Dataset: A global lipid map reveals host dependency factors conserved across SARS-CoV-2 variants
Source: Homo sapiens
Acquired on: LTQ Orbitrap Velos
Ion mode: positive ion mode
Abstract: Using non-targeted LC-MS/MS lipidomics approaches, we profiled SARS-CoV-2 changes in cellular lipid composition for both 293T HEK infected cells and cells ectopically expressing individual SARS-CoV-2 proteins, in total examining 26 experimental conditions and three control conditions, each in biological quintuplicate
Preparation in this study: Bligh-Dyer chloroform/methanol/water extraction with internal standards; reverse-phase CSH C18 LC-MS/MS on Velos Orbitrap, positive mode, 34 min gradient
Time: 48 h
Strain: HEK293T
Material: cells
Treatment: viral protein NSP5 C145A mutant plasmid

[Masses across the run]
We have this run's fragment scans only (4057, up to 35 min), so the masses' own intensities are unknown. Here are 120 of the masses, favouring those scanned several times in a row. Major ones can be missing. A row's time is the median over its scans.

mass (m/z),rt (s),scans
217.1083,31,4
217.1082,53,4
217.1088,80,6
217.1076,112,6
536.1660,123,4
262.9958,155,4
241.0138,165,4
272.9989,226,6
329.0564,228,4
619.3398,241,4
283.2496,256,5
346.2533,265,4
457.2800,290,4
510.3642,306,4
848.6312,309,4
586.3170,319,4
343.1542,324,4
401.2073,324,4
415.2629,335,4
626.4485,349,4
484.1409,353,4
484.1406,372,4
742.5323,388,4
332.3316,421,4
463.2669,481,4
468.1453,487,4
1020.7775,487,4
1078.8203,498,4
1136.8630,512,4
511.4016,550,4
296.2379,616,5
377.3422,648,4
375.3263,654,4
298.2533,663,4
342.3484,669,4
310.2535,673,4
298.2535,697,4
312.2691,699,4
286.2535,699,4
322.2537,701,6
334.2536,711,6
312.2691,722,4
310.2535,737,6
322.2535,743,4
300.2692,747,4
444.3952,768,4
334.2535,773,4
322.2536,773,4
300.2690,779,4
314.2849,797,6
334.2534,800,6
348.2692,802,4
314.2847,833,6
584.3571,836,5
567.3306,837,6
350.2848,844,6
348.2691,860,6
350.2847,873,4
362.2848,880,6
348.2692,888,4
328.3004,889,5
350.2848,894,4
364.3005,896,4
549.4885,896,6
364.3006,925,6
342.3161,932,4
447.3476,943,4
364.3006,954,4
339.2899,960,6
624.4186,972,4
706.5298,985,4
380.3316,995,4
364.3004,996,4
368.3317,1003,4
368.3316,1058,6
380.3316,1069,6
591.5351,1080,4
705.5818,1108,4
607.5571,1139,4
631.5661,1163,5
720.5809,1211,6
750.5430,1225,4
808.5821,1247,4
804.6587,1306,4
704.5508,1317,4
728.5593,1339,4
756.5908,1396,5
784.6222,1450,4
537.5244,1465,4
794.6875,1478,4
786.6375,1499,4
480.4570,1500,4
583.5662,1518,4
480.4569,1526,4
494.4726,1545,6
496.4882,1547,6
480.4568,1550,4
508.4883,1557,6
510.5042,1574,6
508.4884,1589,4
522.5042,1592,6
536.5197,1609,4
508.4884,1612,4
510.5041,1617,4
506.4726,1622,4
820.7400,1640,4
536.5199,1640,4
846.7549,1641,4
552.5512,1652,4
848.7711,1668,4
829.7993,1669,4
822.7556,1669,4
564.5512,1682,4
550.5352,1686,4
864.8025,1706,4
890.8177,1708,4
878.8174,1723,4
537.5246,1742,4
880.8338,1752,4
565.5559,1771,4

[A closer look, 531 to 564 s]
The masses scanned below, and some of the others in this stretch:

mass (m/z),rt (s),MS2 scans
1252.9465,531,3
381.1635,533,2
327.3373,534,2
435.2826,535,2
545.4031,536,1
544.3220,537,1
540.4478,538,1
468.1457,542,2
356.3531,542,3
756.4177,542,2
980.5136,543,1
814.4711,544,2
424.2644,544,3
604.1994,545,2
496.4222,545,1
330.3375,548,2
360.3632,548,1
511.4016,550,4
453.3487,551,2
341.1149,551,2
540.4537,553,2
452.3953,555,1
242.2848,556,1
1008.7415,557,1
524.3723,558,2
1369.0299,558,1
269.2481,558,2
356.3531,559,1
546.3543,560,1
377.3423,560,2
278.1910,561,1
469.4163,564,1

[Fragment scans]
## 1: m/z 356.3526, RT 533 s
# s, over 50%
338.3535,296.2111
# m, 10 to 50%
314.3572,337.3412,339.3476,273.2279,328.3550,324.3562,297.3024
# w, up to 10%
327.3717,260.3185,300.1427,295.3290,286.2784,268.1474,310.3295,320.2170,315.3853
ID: Best ion formula, uncertain: C22H46NO2+. Some main peaks are unassigned, so the spectrum may be mixed.

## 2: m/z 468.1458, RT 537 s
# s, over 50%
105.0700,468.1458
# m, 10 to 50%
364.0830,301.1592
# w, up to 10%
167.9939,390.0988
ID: Best ion formula, uncertain: C29H26NOS2+.
Assigned peaks: 105.0700 = C8H9+; 167.9939 = C7H6NS2+; 301.1592 = C22H21O+ (loss of C7H5NS2); 364.0830 = C21H18NOS2+ (loss of C8H8); 390.0988 = C23H20NOS2+ (loss of C6H6); 468.1458 = C29H26NOS2+ precursor

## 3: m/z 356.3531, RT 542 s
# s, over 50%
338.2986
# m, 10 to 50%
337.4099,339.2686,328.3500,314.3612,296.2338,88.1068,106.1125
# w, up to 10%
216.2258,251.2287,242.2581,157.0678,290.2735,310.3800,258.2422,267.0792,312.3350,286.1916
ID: Best ion formula, uncertain: C22H46NO2+. Some main peaks are unassigned, so the spectrum may be mixed.

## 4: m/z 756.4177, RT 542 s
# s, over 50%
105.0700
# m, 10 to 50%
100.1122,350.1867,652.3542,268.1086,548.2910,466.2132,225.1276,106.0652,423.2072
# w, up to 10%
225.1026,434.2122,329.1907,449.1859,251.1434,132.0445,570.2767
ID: Low-mass fragments fit 106.0652 C7H8N+, 105.0700 C8H9+, 100.1122 C6H14N+. Formula: undetermined. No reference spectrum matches.

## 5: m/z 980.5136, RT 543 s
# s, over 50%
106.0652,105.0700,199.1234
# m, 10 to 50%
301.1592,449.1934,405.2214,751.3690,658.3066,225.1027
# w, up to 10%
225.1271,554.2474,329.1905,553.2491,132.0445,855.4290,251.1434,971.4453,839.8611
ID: Low-mass fragments fit 106.0652 C7H8N+, 105.0700 C8H9+. Formula: undetermined. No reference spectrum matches.

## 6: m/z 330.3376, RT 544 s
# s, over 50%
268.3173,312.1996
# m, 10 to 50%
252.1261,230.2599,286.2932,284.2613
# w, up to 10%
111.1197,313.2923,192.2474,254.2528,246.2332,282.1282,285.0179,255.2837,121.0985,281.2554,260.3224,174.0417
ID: Best ion formula, uncertain: C20H44NO2+. Some main peaks are unassigned, so the spectrum may be mixed.

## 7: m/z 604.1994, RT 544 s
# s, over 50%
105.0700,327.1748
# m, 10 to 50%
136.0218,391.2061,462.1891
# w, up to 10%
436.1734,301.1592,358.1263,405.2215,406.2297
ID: Low-mass fragments fit 105.0700 C8H9+. Formula candidates: C33H34NO8S+, score 0.28. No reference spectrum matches.

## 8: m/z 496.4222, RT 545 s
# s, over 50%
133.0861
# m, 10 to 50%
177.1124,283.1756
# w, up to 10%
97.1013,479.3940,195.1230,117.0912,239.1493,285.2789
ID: [M+NH4]+ of C26H54O7; a weak lead is 3,6,9,12,15,18-Hexaoxadotriacontan-1-ol, CCCCCCCCCCCCCCOCCOCCOCCOCCOCCOCCO or something close to it. Likely class: Organooxygen compounds.
Ranked candidates for C26H54O7 [M+NH4]+: 0.41 3,6,9,12,15,18-Hexaoxadotriacontan-1-ol, CCCCCCCCCCCCCCOCCOCCOCCOCCOCCOCCO; 0.07 CCCCCCCCCCCCC(C)OCCOCCOCCOCCOCCOCCO (in silico); 0.52 other
Assigned peaks: 97.1013 = C7H13+; 117.0912 = C6H13O2+; 195.1230 = C8H19O5+; 239.1493 = C10H23O6+; 283.1756 = C12H27O7+; 479.3940 = C26H55O7+ (loss of NH3)

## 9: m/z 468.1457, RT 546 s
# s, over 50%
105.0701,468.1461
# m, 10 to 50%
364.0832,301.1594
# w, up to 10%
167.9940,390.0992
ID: Best ion formula, uncertain: C29H26NOS2+.
Assigned peaks: 105.0701 = C8H9+; 167.9940 = C7H6NS2+; 301.1594 = C22H21O+ (loss of C7H5NS2); 364.0832 = C21H18NOS2+ (loss of C8H8); 390.0992 = C23H20NOS2+ (loss of C6H6); 468.1461 = C29H26NOS2+ precursor

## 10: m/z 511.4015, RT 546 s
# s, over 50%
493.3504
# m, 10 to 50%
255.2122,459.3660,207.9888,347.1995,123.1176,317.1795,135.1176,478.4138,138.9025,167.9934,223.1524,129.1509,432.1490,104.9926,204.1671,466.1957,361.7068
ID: Low-mass fragments fit 135.1176 C10H15+, 123.1176 C9H15+. Formula: undetermined. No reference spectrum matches.

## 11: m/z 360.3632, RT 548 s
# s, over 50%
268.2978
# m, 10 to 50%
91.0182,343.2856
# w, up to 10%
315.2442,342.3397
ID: Best ion formula, uncertain: C25H46N+.

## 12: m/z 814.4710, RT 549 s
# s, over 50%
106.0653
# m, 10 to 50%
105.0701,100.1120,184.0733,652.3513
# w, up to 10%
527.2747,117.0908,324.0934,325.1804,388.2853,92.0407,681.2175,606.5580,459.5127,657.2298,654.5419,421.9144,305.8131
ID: Low-mass fragments fit 106.0653 C7H8N+, 105.0701 C8H9+, 100.1120 C6H14N+. Formula: undetermined. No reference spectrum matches.

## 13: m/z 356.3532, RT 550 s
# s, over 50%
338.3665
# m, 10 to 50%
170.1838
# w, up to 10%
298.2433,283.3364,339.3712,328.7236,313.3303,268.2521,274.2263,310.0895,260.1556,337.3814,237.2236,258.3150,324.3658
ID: Best ion formula, uncertain: C22H46NO2+. Some main peaks are unassigned, so the spectrum may be mixed.

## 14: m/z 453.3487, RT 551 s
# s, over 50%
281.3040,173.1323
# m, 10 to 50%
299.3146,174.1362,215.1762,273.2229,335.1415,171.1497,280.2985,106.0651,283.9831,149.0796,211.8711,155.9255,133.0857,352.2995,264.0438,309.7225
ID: Low-mass fragments fit 173.1323 C13H17+, 171.1497 C9H19N2O+, 106.0651 C7H8N+. Formula: undetermined. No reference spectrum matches.

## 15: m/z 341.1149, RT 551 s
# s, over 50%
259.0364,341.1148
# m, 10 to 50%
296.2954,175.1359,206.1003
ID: Likely formula C19H20N2S2 ([M+H]+, ion C19H21N2S2+). Likely class: Benzothiazoles.
Ranked candidates for C19H20N2S2 [M+H]+: 0.16 c1ccc2sc(Sc3ccc(NC4CCCCC4)cc3)nc2c1 (in silico); 0.84 other
Assigned peaks: 175.1359 = C12H17N+•; 206.1003 = C12H16NS+ (loss of C7H5NS); 259.0364 = C13H11N2S2+ (loss of C6H10); 341.1148 = C19H21N2S2+ precursor

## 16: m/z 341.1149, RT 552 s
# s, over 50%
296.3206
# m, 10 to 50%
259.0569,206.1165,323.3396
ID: Composition C19H21N2S2+; not identified further. This scan alone may not settle the call. Some main peaks are unassigned, so the spectrum may be mixed.

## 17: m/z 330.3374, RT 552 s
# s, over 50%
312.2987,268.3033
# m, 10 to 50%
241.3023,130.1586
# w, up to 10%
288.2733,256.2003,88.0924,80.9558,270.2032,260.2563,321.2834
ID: Best ion formula, uncertain: C20H44NO2+. Some main peaks are unassigned, so the spectrum may be mixed.

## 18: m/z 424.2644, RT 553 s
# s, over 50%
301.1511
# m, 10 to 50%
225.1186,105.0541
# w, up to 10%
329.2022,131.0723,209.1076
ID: Best ion formula, uncertain: C30H34NO+. This scan alone may not settle the call. Some main peaks are unassigned, so the spectrum may be mixed.

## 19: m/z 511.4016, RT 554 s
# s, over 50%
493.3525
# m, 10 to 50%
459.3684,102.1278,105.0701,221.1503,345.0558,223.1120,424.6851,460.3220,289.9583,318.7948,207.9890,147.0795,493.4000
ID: Low-mass fragments fit 105.0701 C8H9+, 102.1278 C6H16N+. Formula: undetermined. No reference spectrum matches.

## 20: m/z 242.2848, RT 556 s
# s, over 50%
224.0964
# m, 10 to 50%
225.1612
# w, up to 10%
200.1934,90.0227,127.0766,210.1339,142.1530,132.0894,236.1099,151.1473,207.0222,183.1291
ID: Best ion formula, uncertain: C16H36N+. Some main peaks are unassigned, so the spectrum may be mixed.

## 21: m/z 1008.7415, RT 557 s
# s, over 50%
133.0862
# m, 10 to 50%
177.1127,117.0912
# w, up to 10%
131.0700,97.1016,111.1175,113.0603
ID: [M+NH4]+ of C50H102O18; a weak lead is CCCCCCCCCCCCCCCCOCCOCCOCCOCCOCCOCCOCCOCCOCCOCCOCCOCCOCCOCCOCCOCCOCCO or something close to it.
Assigned peaks: 97.1016 = C7H13+; 111.1175 = C8H15+; 113.0603 = C6H9O2+; 117.0912 = C6H13O2+; 131.0700 = C6H11O3+; 133.0862 = C6H13O3+; 177.1127 = C8H17O4+

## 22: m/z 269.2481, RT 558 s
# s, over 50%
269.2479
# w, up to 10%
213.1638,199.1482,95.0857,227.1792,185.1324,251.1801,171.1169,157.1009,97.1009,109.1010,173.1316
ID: Best ion formula, uncertain: C17H33O2+.

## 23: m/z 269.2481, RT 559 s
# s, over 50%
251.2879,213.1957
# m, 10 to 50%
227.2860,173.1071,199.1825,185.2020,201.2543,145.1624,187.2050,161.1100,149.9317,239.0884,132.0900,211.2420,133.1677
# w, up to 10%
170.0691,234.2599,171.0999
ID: Composition C17H33O2+; not identified further. This scan alone may not settle the call. Some main peaks are unassigned, so the spectrum may be mixed.

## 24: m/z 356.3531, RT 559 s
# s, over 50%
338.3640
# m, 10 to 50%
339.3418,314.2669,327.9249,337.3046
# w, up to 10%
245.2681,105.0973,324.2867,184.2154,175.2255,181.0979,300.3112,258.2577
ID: Best ion formula, uncertain: C22H46NO2+. Some main peaks are unassigned, so the spectrum may be mixed.

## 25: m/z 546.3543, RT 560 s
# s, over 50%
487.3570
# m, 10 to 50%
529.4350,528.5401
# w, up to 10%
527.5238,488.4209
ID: Best ion formula, uncertain: C26H54NNaO7P+. This scan alone may not settle the call.

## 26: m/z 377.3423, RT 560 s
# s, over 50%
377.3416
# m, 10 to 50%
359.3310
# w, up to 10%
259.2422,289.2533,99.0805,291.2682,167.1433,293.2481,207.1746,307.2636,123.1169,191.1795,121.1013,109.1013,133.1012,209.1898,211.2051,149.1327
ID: Best ion formula, uncertain: C25H45O2+.
Assigned peaks: 99.0805 = C6H11O+; 109.1013 = C8H13+; 121.1013 = C9H13+; 123.1169 = C9H15+; 133.1012 = C10H13+; 149.1327 = C11H17+; 167.1433 = C11H19O+; 191.1795 = C14H23+ (loss of C11H22O2); 207.1746 = C14H23O+ (loss of C11H22O); 209.1898 = C14H25O+ (loss of C11H20O); 211.2051 = C14H27O+ (loss of C11H18O); 259.2422 = C19H31+ (loss of C6H14O2); 289.2533 = C20H33O+ (loss of C5H12O); 291.2682 = C20H35O+ (loss of C5H10O); 293.2481 = C19H33O2+ (loss of C6H12); 307.2636 = C20H35O2+ (loss of C5H10); 359.3310 = C25H43O+ (loss of H2O); 377.3416 = C25H45O2+ precursor

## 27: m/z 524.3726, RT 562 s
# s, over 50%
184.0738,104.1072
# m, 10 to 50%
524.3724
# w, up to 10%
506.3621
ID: LPC 18:0, C26H54NO7P, [M+H]+; lysophosphatidylcholine by its class-specific fragments.
Assigned peaks: 104.1072 = C5H14NO+; 184.0738 = C5H15NO4P+; 506.3621 = C26H53NO6P+ (loss of H2O); 524.3724 = C26H55NO7P+ precursor

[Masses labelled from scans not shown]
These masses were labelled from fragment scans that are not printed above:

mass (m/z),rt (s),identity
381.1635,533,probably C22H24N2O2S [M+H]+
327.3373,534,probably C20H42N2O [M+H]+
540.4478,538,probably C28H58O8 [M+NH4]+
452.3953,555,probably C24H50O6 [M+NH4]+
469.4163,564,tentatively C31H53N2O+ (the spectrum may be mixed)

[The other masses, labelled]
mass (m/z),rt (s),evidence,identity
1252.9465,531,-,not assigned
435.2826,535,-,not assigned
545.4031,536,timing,probably [M+Na]+ of the molecule that gives 540.4478 (C28H58O8)
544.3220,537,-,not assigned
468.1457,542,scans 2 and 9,tentatively C29H26NOS2+
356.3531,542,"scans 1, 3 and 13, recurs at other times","tentatively C22H46NO2+ (the spectrum may be mixed) (perhaps background, or a peak's tail)"
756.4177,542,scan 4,not assigned
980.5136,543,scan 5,not assigned
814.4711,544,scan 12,not assigned
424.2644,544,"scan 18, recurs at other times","tentatively C30H34NO+ (the spectrum may be mixed) (perhaps background, or a peak's tail)"
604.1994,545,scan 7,not assigned
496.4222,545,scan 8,"tentatively 3,6,9,12,15,18-Hexaoxadotriacontan-1-ol or an isomer, C26H54O7 [M+NH4]+, usually a lab contaminant"
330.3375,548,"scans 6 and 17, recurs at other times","tentatively C20H44NO2+ (the spectrum may be mixed) (perhaps background, or a peak's tail)"
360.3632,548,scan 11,tentatively C25H46N+
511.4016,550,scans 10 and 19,not assigned
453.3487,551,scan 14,not assigned
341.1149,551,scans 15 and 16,probably C19H20N2S2 [M+H]+
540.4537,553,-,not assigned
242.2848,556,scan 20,tentatively C16H36N+ (the spectrum may be mixed)
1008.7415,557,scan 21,"tentatively CCCCCCCCCCCCCCCCOCCOCCOCCOCCOCCOCCOCCOCCOCCOCCOCCOCCOCCOCCOCCOCCOCCO or an isomer, C50H102O18 [M+NH4]+, usually a lab contaminant"
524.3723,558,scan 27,"LPC 18:0, C26H54NO7P [M+H]+"
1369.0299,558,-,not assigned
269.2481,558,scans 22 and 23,tentatively C17H33O2+
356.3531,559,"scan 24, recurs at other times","tentatively C22H46NO2+ (the spectrum may be mixed) (perhaps background, or a peak's tail)"
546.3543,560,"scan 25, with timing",probably [M+Na]+ of the molecule that gives 524.3723 (LPC 18:0)
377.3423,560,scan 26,tentatively C25H45O2+
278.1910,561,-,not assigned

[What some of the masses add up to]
- At 538 s, 2 masses probably come from one molecule, C28H58O8: 540.4478 [M+NH4]+ and 545.4031 [M+Na]+.
- At 558 s, 2 masses probably come from one molecule, LPC 18:0 (C26H54NO7P): 524.3723 [M+H]+ and 546.3543 [M+Na]+.